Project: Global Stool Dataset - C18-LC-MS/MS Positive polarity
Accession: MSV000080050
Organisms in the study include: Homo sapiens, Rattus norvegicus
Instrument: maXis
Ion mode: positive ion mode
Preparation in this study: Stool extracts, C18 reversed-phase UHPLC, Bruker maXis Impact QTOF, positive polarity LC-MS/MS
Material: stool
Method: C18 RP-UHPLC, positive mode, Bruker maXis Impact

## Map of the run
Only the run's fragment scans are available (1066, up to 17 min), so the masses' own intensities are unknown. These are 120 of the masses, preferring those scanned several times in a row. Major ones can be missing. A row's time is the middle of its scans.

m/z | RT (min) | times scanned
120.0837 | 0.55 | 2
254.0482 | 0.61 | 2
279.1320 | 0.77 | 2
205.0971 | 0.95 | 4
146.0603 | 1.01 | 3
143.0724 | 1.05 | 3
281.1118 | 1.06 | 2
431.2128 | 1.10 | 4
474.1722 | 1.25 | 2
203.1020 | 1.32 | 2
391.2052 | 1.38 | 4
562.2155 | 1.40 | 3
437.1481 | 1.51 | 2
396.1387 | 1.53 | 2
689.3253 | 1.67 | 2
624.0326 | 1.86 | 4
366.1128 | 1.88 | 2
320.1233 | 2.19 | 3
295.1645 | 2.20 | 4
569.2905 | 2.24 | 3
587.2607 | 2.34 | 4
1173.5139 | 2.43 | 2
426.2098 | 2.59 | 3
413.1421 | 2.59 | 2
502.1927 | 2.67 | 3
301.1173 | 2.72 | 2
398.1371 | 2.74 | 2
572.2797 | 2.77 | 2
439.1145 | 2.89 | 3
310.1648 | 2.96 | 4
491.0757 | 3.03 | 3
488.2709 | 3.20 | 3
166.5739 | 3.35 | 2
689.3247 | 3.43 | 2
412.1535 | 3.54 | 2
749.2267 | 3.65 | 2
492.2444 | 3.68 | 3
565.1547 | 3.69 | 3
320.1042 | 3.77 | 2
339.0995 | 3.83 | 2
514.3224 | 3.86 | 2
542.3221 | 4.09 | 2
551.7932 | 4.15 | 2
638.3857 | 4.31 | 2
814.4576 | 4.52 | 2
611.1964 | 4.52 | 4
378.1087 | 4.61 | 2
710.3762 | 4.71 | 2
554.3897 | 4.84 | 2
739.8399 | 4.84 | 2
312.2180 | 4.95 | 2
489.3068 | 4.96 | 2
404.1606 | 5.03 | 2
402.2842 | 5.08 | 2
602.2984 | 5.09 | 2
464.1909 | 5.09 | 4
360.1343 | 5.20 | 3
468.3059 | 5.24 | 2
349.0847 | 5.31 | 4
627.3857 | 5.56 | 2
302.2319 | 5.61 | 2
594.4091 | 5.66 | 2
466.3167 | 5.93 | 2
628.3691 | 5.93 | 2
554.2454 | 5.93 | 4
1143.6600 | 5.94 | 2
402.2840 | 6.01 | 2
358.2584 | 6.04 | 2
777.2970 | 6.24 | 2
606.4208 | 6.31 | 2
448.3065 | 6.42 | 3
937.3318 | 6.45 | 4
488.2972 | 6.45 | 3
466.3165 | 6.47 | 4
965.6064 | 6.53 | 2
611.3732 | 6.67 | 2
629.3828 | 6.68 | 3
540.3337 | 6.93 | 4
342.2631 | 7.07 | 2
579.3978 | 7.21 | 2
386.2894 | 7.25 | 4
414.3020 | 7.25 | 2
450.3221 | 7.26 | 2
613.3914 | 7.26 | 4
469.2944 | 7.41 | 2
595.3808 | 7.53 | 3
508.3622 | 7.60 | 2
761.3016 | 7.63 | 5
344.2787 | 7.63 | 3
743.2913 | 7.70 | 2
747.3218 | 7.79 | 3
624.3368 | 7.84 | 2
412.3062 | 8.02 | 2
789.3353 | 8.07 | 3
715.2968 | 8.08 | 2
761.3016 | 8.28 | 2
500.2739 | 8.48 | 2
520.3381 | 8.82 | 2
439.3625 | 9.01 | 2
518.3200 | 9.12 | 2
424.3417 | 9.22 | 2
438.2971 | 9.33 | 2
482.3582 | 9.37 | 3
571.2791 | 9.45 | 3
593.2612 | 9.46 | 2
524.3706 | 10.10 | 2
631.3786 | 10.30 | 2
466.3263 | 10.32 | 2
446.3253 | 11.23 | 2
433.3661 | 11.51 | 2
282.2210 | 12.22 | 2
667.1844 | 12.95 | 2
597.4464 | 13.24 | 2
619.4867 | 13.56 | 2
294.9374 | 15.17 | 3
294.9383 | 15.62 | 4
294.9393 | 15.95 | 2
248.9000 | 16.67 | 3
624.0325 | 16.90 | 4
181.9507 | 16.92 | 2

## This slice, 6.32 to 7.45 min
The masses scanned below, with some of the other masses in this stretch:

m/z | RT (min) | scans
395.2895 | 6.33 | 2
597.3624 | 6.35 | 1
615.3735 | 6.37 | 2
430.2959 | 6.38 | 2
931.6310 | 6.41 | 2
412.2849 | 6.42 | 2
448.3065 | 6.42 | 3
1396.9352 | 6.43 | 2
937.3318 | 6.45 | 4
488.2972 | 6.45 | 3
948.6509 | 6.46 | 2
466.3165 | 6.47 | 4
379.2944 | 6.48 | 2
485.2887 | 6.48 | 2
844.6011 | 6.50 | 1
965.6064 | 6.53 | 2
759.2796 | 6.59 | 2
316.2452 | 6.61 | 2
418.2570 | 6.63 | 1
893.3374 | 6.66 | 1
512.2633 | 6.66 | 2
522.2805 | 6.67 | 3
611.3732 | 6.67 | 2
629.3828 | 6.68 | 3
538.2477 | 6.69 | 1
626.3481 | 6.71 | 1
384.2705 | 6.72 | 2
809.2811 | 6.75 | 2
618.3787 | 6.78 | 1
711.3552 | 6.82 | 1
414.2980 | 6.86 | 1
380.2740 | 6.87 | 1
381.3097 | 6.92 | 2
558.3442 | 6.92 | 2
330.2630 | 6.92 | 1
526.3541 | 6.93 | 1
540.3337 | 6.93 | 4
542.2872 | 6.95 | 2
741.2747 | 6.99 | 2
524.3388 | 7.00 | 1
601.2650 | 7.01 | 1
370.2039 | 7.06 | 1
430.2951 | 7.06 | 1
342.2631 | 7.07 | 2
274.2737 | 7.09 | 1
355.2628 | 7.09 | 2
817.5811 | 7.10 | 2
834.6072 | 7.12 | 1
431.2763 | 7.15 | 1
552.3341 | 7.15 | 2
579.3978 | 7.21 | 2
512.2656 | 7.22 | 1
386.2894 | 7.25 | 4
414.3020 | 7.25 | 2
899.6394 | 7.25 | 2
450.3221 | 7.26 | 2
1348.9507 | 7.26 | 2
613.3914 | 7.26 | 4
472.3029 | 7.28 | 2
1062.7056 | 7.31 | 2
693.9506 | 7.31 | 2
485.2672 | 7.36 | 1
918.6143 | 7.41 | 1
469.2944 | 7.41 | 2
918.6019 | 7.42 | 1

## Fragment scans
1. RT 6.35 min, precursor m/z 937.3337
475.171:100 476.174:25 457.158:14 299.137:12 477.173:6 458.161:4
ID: Tentatively Bilirubin diglucuronide, C=CC1=C(C)C(=Cc2[nH]c(Cc3[nH]c(C=C4NC(=O)C(C)=C4C=C)c(C)c3CCC(=O)OC3OC(C(=O)O)C(O)C(O)C3O)c(CCC(=O)OC3OC(C(=O)O)C(O)C(O)C3O)c2C)NC1=O or a related isomer (C45H52N4O18, [M+H]+). Confidence 0.52.
Possible structures for C45H52N4O18 [M+H]+ (probability): Bilirubin diglucuronide, C=CC1=C(C)C(=Cc2[nH]c(Cc3[nH]c(C=C4NC(=O)C(C)=C4C=C)c(C)c3CCC(=O)OC3OC(C(=O)O)C(O)C(O)C3O)c(CCC(=O)OC3OC(C(=O)O)C(O)C(O)C3O)c2C)NC1=O (0.30); C=CC1=C(C)C(OC(=O)C2OC(O)C(O)C(O)C2O)=NC1=Cc1[nH]c(Cc2[nH]c(C=C3N=C(OC(=O)C4OC(O)C(O)C(O)C4O)C(C=C)=C3C)c(C)c2CCC(=O)O)c(CCC(=O)O)c1C (0.04); something else (0.66)

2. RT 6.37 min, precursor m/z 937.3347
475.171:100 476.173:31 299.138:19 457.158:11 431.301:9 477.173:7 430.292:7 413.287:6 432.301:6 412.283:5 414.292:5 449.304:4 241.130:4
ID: Tentatively Bilirubin diglucuronide, C=CC1=C(C)C(=Cc2[nH]c(Cc3[nH]c(C=C4NC(=O)C(C)=C4C=C)c(C)c3CCC(=O)OC3OC(C(=O)O)C(O)C(O)C3O)c(CCC(=O)OC3OC(C(=O)O)C(O)C(O)C3O)c2C)NC1=O or a related isomer (C45H52N4O18, [M+H]+). Confidence 0.52.
Annotated peaks: 299.138 C17H19N2O3+
Possible structures for C45H52N4O18 [M+H]+ (probability): Bilirubin diglucuronide, C=CC1=C(C)C(=Cc2[nH]c(Cc3[nH]c(C=C4NC(=O)C(C)=C4C=C)c(C)c3CCC(=O)OC3OC(C(=O)O)C(O)C(O)C3O)c(CCC(=O)OC3OC(C(=O)O)C(O)C(O)C3O)c2C)NC1=O (0.30); C=CC1=C(C)C(OC(=O)C2OC(O)C(O)C(O)C2O)=NC1=Cc1[nH]c(Cc2[nH]c(C=C3N=C(OC(=O)C4OC(O)C(O)C(O)C4O)C(C=C)=C3C)c(C)c2CCC(=O)O)c(CCC(=O)O)c1C (0.04); something else (0.66)

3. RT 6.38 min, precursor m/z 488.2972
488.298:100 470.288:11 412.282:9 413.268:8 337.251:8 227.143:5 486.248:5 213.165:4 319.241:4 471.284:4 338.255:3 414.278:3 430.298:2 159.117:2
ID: Tentatively glycocholic acid, CC(CCC(=O)NCC(=O)O)C1CCC2C3C(O)CC4CC(O)CCC4(C)C3CC(O)C12C or a related isomer (C26H43NO6, [M+Na]+). Confidence 0.58. Class: Steroids and steroid derivatives.
Annotated peaks: 488.298 C26H43NNaO6+ precursor; 470.288 C26H41NNaO5+ (H2O lost); 430.298 C26H40NO4+; 227.143 C16H19O+; 213.165 C16H21+; 159.117 C12H15+

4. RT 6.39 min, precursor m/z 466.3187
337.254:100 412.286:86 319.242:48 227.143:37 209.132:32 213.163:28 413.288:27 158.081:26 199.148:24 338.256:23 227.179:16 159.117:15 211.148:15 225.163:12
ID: Elutes with scan 3, and together they fit one molecule, C26H43NO6, as [M+Na]+ there and [M+H]+ here. glycocholic acid, C26H43NO6, [M+H]+, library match (level 2). SMILES CC(CCC(=O)NCC(=O)O)C1CCC2C3C(O)CC4CC(O)CCC4(C)C3CC(O)C12C.
Annotated peaks: 412.286 C26H38NO3+ (3 H2O lost); 337.254 C24H33O+; 319.242 C24H31+; 227.179 C17H23+; 227.143 C16H19O+; 225.163 C17H21+; 213.163 C16H21+; 211.148 C16H19+; 209.132 C16H17+; 199.148 C15H19+; 159.117 C12H15+; 158.081 C7H12NO3+ (*C(C)CCC(=O)NCC(=O)O)

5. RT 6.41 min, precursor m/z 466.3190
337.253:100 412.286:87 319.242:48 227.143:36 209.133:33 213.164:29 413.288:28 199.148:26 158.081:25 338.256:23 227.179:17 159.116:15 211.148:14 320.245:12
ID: Comes out with scan 3, and the two masses fit one molecule, C26H43NO6, as [M+Na]+ there and [M+H]+ here. glycocholic acid, C26H43NO6, [M+H]+, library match (level 2). SMILES CC(CCC(=O)NCC(=O)O)C1CCC2C3C(O)CC4CC(O)CCC4(C)C3CC(O)C12C Regioisomers cannot be ruled out by MS2.
Annotated peaks: 412.286 C26H38NO3+ (3 H2O lost); 337.253 C24H33O+; 319.242 C24H31+; 227.179 C17H23+; 227.143 C16H19O+; 213.164 C16H21+; 211.148 C16H19+; 209.133 C16H17+; 199.148 C15H19+; 159.116 C12H15+; 158.081 C7H12NO3+ (*C(C)CCC(=O)NCC(=O)O)

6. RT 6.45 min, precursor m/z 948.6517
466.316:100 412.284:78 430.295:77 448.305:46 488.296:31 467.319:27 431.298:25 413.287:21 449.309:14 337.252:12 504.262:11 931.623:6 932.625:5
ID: Elutes with scan 4, and together they fit one molecule, C26H43NO6, as [M+H]+ there and [2M+NH4]+ here. [2M+NH4]+ of C26H43NO6, probably glycocholic acid, CC(CCC(=O)NCC(=O)O)C1CCC2C3C(O)CC4CC(O)CCC4(C)C3CC(O)C12C. This ion alone may not settle the call. Confidence 0.83.
Annotated peaks: 932.625 C51H86N3O12+ (CH4 lost); 931.623 C52H87N2O12+ (NH3 lost); 430.295 C26H40NO4+; 337.252 C24H33O+

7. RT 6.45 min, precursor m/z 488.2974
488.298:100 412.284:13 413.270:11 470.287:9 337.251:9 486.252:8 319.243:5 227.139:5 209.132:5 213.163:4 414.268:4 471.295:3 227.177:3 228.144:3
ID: Appears at about the same time as scan 4, and together they fit one molecule, C26H43NO6, as [M+H]+ there and [M+Na]+ here. That would make the ion C26H43NNaO6+.
Annotated peaks: 488.298 C26H43NNaO6+ precursor; 470.287 C26H41NNaO5+ (H2O lost); 413.270 C26H37O4+; 319.243 C24H31+; 227.139 C14H20NaO+; 213.163 C16H21+

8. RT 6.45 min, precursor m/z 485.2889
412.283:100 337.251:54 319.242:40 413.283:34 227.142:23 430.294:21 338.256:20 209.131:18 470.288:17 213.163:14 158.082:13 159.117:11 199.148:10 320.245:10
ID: The ion is C27H42NaO6+. This ion alone may not settle the call. Confidence 0.90.
Annotated peaks: 319.242 C24H31+; 199.148 C15H19+; 159.117 C12H15+

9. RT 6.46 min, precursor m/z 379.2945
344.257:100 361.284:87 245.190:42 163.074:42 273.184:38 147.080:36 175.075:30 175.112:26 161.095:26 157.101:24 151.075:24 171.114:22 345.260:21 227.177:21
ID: Ion formula probably C22H39N2O3+. Confidence 0.54.
Annotated peaks: 361.284 C22H37N2O2+ (H2O lost); 344.257 C22H34NO2+ (H2O + NH3 lost); 245.190 C17H25O+; 227.177 C12H23N2O2+; 175.112 C12H15O+; 175.075 C11H11O2+; 163.074 C10H11O2+; 161.095 C11H13O+; 157.101 C12H13+; 151.075 C9H11O2+; 147.080 C10H11O+

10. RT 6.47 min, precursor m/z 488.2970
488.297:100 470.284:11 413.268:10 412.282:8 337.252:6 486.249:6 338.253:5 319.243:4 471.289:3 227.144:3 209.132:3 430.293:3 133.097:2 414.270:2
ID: Elutes with scan 4, and together they fit one molecule, C26H43NO6, as [M+H]+ there and [M+Na]+ here. So this ion is probably C26H43NNaO6+.
Annotated peaks: 488.297 C26H43NNaO6+ precursor; 470.284 C26H41NNaO5+ (H2O lost); 338.253 C16H36NO6+; 319.243 C24H31+; 227.144 C16H19O+; 209.132 C16H17+

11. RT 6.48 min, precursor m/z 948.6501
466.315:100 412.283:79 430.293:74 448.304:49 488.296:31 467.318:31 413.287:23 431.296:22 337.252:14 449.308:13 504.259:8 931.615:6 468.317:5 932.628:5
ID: Elutes with scan 4, and the two masses fit one molecule, C26H43NO6, as [M+H]+ there and [2M+NH4]+ here. glycocholic acid, CC(CCC(=O)NCC(=O)O)C1CCC2C3C(O)CC4CC(O)CCC4(C)C3CC(O)C12C or a close isomer (C26H43NO6, [2M+NH4]+). This ion alone may not settle the call. Confidence 0.91.
Annotated peaks: 931.615 C52H87N2O12+ (NH3 lost); 337.252 C24H33O+

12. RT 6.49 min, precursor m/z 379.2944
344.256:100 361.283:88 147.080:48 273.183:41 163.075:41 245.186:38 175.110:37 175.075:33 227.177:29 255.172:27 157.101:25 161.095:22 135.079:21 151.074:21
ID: Ion formula probably C22H39N2O3+. Confidence 0.81.
Annotated peaks: 361.283 C22H37N2O2+ (H2O lost); 344.256 C22H34NO2+ (H2O + NH3 lost); 255.172 C13H23N2O3+; 245.186 C12H25N2O3+; 227.177 C12H23N2O2+; 175.110 C12H15O+; 175.075 C11H11O2+; 163.075 C10H11O2+; 161.095 C11H13O+; 157.101 C12H13+; 151.074 C9H11O2+; 147.080 C10H11O+; 135.079 C9H11O+

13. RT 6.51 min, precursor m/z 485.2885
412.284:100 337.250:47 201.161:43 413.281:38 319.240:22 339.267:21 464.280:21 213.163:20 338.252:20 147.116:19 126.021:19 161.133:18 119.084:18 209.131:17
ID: Ion formula probably C27H42NaO6+. This ion alone may not settle the call. Confidence 0.57.
Annotated peaks: 213.163 C16H21+; 161.133 C12H17+; 147.116 C11H15+

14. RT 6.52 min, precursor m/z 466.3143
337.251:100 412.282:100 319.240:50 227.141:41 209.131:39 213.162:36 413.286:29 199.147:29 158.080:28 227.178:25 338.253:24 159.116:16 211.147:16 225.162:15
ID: Elutes with scan 3, and together they fit one molecule, C26H43NO6, as [M+Na]+ there and [M+H]+ here. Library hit: glycocholic acid; C26H43NO6; [M+H]+; CC(CCC(=O)NCC(=O)O)C1CCC2C3C(O)CC4CC(O)CCC4(C)C3CC(O)C12C.
Annotated peaks: 412.282 C26H38NO3+ (3 H2O lost); 337.251 C24H33O+; 319.240 C24H31+; 227.178 C17H23+; 227.141 C16H19O+; 225.162 C17H21+; 213.162 C16H21+; 211.147 C16H19+; 209.131 C16H17+; 199.147 C15H19+; 159.116 C12H15+; 158.080 C7H12NO3+ (*C(C)CCC(=O)NCC(=O)O)

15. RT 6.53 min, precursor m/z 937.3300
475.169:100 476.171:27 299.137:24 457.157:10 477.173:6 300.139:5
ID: Tentatively Bilirubin diglucuronide, C=CC1=C(C)C(=Cc2[nH]c(Cc3[nH]c(C=C4NC(=O)C(C)=C4C=C)c(C)c3CCC(=O)OC3OC(C(=O)O)C(O)C(O)C3O)c(CCC(=O)OC3OC(C(=O)O)C(O)C(O)C3O)c2C)NC1=O or a related isomer (C45H52N4O18, [M+H]+). Confidence 0.52.
Possible structures for C45H52N4O18 [M+H]+ (probability): Bilirubin diglucuronide, C=CC1=C(C)C(=Cc2[nH]c(Cc3[nH]c(C=C4NC(=O)C(C)=C4C=C)c(C)c3CCC(=O)OC3OC(C(=O)O)C(O)C(O)C3O)c(CCC(=O)OC3OC(C(=O)O)C(O)C(O)C3O)c2C)NC1=O (0.30); C=CC1=C(C)C(OC(=O)C2OC(O)C(O)C(O)C2O)=NC1=Cc1[nH]c(Cc2[nH]c(C=C3N=C(OC(=O)C4OC(O)C(O)C(O)C4O)C(C=C)=C3C)c(C)c2CCC(=O)O)c(CCC(=O)O)c1C (0.04); something else (0.66)

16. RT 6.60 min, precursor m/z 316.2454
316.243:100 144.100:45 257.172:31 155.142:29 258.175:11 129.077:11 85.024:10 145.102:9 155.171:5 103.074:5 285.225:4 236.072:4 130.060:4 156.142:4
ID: Mass differences fit C3H9N to 257.172. No formula scored well. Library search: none.

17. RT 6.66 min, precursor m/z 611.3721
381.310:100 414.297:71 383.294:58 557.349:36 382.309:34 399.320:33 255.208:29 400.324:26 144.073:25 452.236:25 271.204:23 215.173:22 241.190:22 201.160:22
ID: The ion is C33H55O10+. This scan alone may not settle the call. Confidence 0.91.
Annotated peaks: 557.349 C33H49O7+ (3 H2O lost); 383.294 C26H39O2+; 381.310 C27H41O+; 271.204 C19H27O+; 255.208 C19H27+

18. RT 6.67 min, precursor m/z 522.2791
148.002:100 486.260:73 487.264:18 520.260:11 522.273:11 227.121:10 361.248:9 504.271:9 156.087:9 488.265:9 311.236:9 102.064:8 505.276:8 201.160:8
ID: Ion formula probably C26H45NNaO6S+. Confidence 0.83. Class: Steroids and steroid derivatives. This scan alone may not settle the call.
Annotated peaks: 504.271 C26H43NNaO5S+ (H2O lost)
Possible structures for C26H45NO6S [M+Na]+ (probability): Taurodeoxycholic acid, CC(CCC(=O)NCCS(=O)(=O)O)C1CCC2C3CCC4CC(O)CCC4(C)C3CC(O)C12C (0.17); something else (0.83)

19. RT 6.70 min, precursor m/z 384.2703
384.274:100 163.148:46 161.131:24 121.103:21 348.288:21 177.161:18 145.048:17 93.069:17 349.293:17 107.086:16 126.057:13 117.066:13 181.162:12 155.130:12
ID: Ion formula probably C21H38NO5+. This scan alone may not settle the call.

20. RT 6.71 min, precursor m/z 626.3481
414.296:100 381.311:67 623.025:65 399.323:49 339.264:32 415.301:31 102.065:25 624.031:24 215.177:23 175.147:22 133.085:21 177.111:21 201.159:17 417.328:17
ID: Likely formula C32H51NO11 ([M+H]+, ion C32H52NO11+). Confidence 0.89.
Annotated peaks: 399.323 C27H43O2+; 381.311 C27H41O+; 339.264 C24H35O+; 215.177 C16H23+; 177.111 C8H17O4+; 175.147 C13H19+; 133.085 C6H13O3+
Possible structures for C32H51NO11 [M+H]+ (probability): Glycochenodeoxycholic acid 3-glucuronide, CC(CCC(=O)NCC(=O)O)C1CCC2C3C(O)CC4CC(OC5OC(C(=O)O)C(O)C(O)C5O)CCC4(C)C3CCC12C (0.23); CC(CCC(=O)NCC(=O)O)C1CCC2C3CCC4CC(OC5OC(C(=O)O)C(O)C(O)C5O)CCC4(C)C3CC(O)C12C (in silico) (0.13); something else (0.64)

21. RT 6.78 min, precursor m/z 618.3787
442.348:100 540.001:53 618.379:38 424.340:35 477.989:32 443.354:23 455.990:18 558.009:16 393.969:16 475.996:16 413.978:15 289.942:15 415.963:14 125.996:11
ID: Mass differences fit C6H8O6 to 442.348. No formula scored well. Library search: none.

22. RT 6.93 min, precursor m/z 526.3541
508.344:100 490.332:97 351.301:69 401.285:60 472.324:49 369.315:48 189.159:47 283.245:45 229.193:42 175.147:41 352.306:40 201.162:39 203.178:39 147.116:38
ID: Likely formula C29H51NO5S ([M+H]+, ion C29H52NO5S+). Confidence 0.94. Class: Steroids and steroid derivatives.
Annotated peaks: 508.344 C29H50NO4S+ (H2O lost); 490.332 C29H48NO3S+ (2 H2O lost); 472.324 C29H46NO2S+ (3 H2O lost); 401.285 C26H41OS+; 351.301 C26H39+; 283.245 C18H35S+; 229.193 C17H25+; 203.178 C15H23+; 201.162 C15H21+; 175.147 C13H19+; 147.116 C11H15+

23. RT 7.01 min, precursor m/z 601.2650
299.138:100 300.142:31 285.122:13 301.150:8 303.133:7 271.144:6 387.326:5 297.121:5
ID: Likely formula C33H36N4O7 ([M+H]+, ion C33H37N4O7+). Confidence 0.90. Class: Tetrapyrroles and derivatives.
Annotated peaks: 303.133 C16H19N2O4+; 301.150 C12H21N4O5+; 299.138 C17H19N2O3+; 285.122 C16H17N2O3+

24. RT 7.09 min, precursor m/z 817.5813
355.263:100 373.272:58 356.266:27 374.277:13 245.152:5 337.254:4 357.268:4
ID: The ion is C48H81O10+. Confidence 1.00.
Annotated peaks: 373.272 C24H37O3+; 355.263 C24H35O2+; 245.152 C16H21O2+

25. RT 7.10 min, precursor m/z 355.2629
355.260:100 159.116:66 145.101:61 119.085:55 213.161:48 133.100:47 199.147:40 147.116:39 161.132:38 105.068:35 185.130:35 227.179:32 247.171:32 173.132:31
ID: The ion is C24H35O2+. Confidence 1.00.
Annotated peaks: 355.260 C24H35O2+ precursor; 227.179 C17H23+; 213.161 C16H21+; 199.147 C15H19+; 173.132 C13H17+; 161.132 C12H17+; 159.116 C12H15+; 147.116 C11H15+; 145.101 C11H13+; 133.100 C10H13+; 119.085 C9H11+; 105.068 C8H9+

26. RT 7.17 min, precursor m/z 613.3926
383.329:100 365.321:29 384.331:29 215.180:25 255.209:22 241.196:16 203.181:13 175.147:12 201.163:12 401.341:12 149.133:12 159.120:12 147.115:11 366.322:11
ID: Likely formula C33H56O10 ([M+H]+, ion C33H57O10+). Confidence 0.94.
Annotated peaks: 401.341 C27H45O2+; 383.329 C27H43O+; 255.209 C19H27+; 241.196 C18H25+; 215.180 C16H23+; 203.181 C15H23+; 201.163 C15H21+; 175.147 C13H19+; 149.133 C11H17+; 147.115 C11H15+

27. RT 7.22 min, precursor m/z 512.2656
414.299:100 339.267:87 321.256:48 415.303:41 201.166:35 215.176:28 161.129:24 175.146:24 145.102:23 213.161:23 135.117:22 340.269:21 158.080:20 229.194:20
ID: Ion formula probably C26H42NO7S+. Confidence 0.53.
Annotated peaks: 414.299 C26H40NO3+ (H2O4S lost); 339.267 C24H35O+; 321.256 C24H33+; 229.194 C17H25+; 215.176 C16H23+; 213.161 C16H21+; 201.166 C12H25S+; 158.080 C7H12NO3+; 145.102 C11H13+; 135.117 C10H15+

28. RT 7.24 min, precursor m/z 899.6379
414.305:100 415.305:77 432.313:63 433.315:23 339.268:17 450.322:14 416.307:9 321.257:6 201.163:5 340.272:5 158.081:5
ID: The ion is C52H87N2O10+. Confidence 1.00. Class: Steroids and steroid derivatives.
Annotated peaks: 450.322 C26H44NO5+; 415.305 C23H43O6+; 339.268 C24H35O+; 321.257 C24H33+; 201.163 C15H21+; 158.081 C7H12NO3+

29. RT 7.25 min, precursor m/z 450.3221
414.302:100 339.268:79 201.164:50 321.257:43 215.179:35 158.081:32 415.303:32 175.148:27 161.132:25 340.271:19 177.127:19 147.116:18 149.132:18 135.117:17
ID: The ion is C26H44NO5+. Confidence 1.00. Class: Steroids and steroid derivatives. May be an in-source fragment.
Annotated peaks: 414.302 C26H40NO3+ (2 H2O lost); 339.268 C24H35O+; 321.257 C24H33+; 215.179 C16H23+; 201.164 C15H21+; 177.127 C12H17O+; 175.148 C13H19+; 161.132 C12H17+; 158.081 C7H12NO3+; 149.132 C11H17+; 147.116 C11H15+; 135.117 C10H15+

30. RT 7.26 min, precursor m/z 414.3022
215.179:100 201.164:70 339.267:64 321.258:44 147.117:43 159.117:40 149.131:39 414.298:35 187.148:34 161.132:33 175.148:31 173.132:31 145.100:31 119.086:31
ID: The ion is C26H40NO3+. May be an in-source fragment. Confidence 1.00.
Annotated peaks: 414.298 C26H40NO3+ precursor; 339.267 C24H35O+ (C2H5NO2 lost); 321.258 C24H33+ (C2H7NO3 lost); 215.179 C16H23+; 201.164 C15H21+; 187.148 C14H19+; 175.148 C13H19+; 173.132 C13H17+; 161.132 C12H17+; 159.117 C12H15+; 149.131 C11H17+; 147.117 C11H15+; 145.100 C11H13+; 119.086 C9H11+

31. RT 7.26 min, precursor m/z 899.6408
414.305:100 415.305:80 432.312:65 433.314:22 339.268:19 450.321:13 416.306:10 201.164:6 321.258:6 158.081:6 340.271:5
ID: The ion is C52H87N2O10+. Confidence 1.00.
Annotated peaks: 450.321 C26H44NO5+; 415.305 C23H43O6+; 339.268 C24H35O+; 321.258 C24H33+; 201.164 C15H21+; 158.081 C7H12NO3+

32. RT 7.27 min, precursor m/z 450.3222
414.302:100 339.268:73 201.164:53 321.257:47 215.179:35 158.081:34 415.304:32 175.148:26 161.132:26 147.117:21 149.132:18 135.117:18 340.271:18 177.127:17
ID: The ion is C26H44NO5+. May be an in-source fragment. Confidence 1.00.
Annotated peaks: 414.302 C26H40NO3+ (2 H2O lost); 339.268 C24H35O+; 321.257 C24H33+; 215.179 C16H23+; 201.164 C15H21+; 177.127 C12H17O+; 175.148 C13H19+; 161.132 C12H17+; 158.081 C7H12NO3+; 149.132 C11H17+; 147.117 C11H15+; 135.117 C10H15+

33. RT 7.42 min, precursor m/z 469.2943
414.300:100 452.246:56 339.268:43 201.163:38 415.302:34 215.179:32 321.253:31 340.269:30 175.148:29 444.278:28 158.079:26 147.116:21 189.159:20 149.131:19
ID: Ion formula probably C27H42NaO5+. This ion alone may not settle the call. Confidence 0.77.
Annotated peaks: 215.179 C16H23+; 201.163 C15H21+; 175.148 C13H19+; 147.116 C11H15+

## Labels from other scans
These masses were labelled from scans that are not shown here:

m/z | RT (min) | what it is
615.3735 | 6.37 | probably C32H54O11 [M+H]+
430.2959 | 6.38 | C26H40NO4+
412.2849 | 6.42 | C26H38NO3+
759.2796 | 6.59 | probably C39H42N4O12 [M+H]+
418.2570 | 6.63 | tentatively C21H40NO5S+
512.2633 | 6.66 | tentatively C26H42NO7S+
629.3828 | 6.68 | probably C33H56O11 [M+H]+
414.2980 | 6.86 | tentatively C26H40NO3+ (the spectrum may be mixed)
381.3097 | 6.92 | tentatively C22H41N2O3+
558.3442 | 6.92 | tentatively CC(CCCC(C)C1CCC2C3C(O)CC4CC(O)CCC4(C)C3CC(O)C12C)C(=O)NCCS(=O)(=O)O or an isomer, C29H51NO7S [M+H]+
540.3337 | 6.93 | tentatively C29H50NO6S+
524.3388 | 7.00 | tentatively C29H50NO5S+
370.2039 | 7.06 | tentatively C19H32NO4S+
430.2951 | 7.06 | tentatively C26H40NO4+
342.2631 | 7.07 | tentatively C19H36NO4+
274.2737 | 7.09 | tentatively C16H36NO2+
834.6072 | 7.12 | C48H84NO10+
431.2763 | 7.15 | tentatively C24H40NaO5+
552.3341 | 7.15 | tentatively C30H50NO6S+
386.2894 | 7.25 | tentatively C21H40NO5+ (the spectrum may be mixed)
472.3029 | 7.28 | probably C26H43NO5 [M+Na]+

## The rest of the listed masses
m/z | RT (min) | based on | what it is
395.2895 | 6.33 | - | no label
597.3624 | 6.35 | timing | probably [M+H-H2O]+ of the molecule that gives 615.3735 (C32H54O11)
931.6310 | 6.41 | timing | probably [2M+H]+ of the molecule that gives 466.3165 (putatively glycocholic acid)
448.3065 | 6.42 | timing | probably [M+H-H2O]+ of the molecule that gives 466.3165 (putatively glycocholic acid)
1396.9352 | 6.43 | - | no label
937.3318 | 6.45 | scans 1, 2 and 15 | tentatively Bilirubin diglucuronide or an isomer, C45H52N4O18 [M+H]+
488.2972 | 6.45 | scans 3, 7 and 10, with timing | probably [M+Na]+ of the molecule that gives 466.3165 (putatively glycocholic acid)
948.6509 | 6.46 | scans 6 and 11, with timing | probably [2M+NH4]+ of the molecule that gives 466.3165 (putatively glycocholic acid)
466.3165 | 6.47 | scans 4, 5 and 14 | putatively glycocholic acid, C26H43NO6 [M+H]+
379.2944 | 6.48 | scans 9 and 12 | tentatively C22H39N2O3+
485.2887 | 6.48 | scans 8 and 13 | probably C27H42NaO6+
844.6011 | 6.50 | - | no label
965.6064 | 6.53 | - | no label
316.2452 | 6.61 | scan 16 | no label
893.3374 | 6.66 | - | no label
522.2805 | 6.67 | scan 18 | tentatively C26H45NNaO6S+
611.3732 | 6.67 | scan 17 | probably C33H55O10+
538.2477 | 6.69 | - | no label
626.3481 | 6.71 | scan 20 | probably C32H51NO11 [M+H]+
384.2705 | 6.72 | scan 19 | tentatively C21H38NO5+
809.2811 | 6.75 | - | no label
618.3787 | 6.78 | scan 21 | no label
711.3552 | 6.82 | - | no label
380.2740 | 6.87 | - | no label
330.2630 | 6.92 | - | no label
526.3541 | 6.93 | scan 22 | probably C29H51NO5S [M+H]+
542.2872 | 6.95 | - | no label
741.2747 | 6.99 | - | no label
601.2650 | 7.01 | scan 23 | probably C33H36N4O7 [M+H]+
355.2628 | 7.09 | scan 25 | C24H35O2+
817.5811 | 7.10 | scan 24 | C48H81O10+
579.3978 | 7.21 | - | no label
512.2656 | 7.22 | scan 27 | tentatively C26H42NO7S+
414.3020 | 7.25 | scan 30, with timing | probably [M+H-2H2O]+ of the molecule that gives 472.3029 (C26H43NO5)
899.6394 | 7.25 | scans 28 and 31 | C52H87N2O10+
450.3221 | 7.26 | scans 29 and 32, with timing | probably [M+H]+ of the molecule that gives 472.3029 (C26H43NO5)
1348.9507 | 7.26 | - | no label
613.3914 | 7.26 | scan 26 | probably C33H56O10 [M+H]+
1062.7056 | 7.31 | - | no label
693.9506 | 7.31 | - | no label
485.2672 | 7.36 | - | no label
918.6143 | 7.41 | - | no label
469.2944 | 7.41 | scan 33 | tentatively C27H42NaO5+
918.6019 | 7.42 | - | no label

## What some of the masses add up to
- At 6.37 min, 2 masses probably come from one molecule, C32H54O11: 615.3735 [M+H]+ and 597.3624 [M+H-H2O]+.
- At 6.47 min, 5 masses probably come from one molecule, putatively glycocholic acid (C26H43NO6): 466.3165 [M+H]+, 488.2972 [M+Na]+, 448.3065 [M+H-H2O]+, 931.6310 [2M+H]+ and 948.6509 [2M+NH4]+.
- At 7.28 min, 3 masses probably come from one molecule, C26H43NO5: 472.3029 [M+Na]+, 450.3221 [M+H]+ and 414.3020 [M+H-2H2O]+.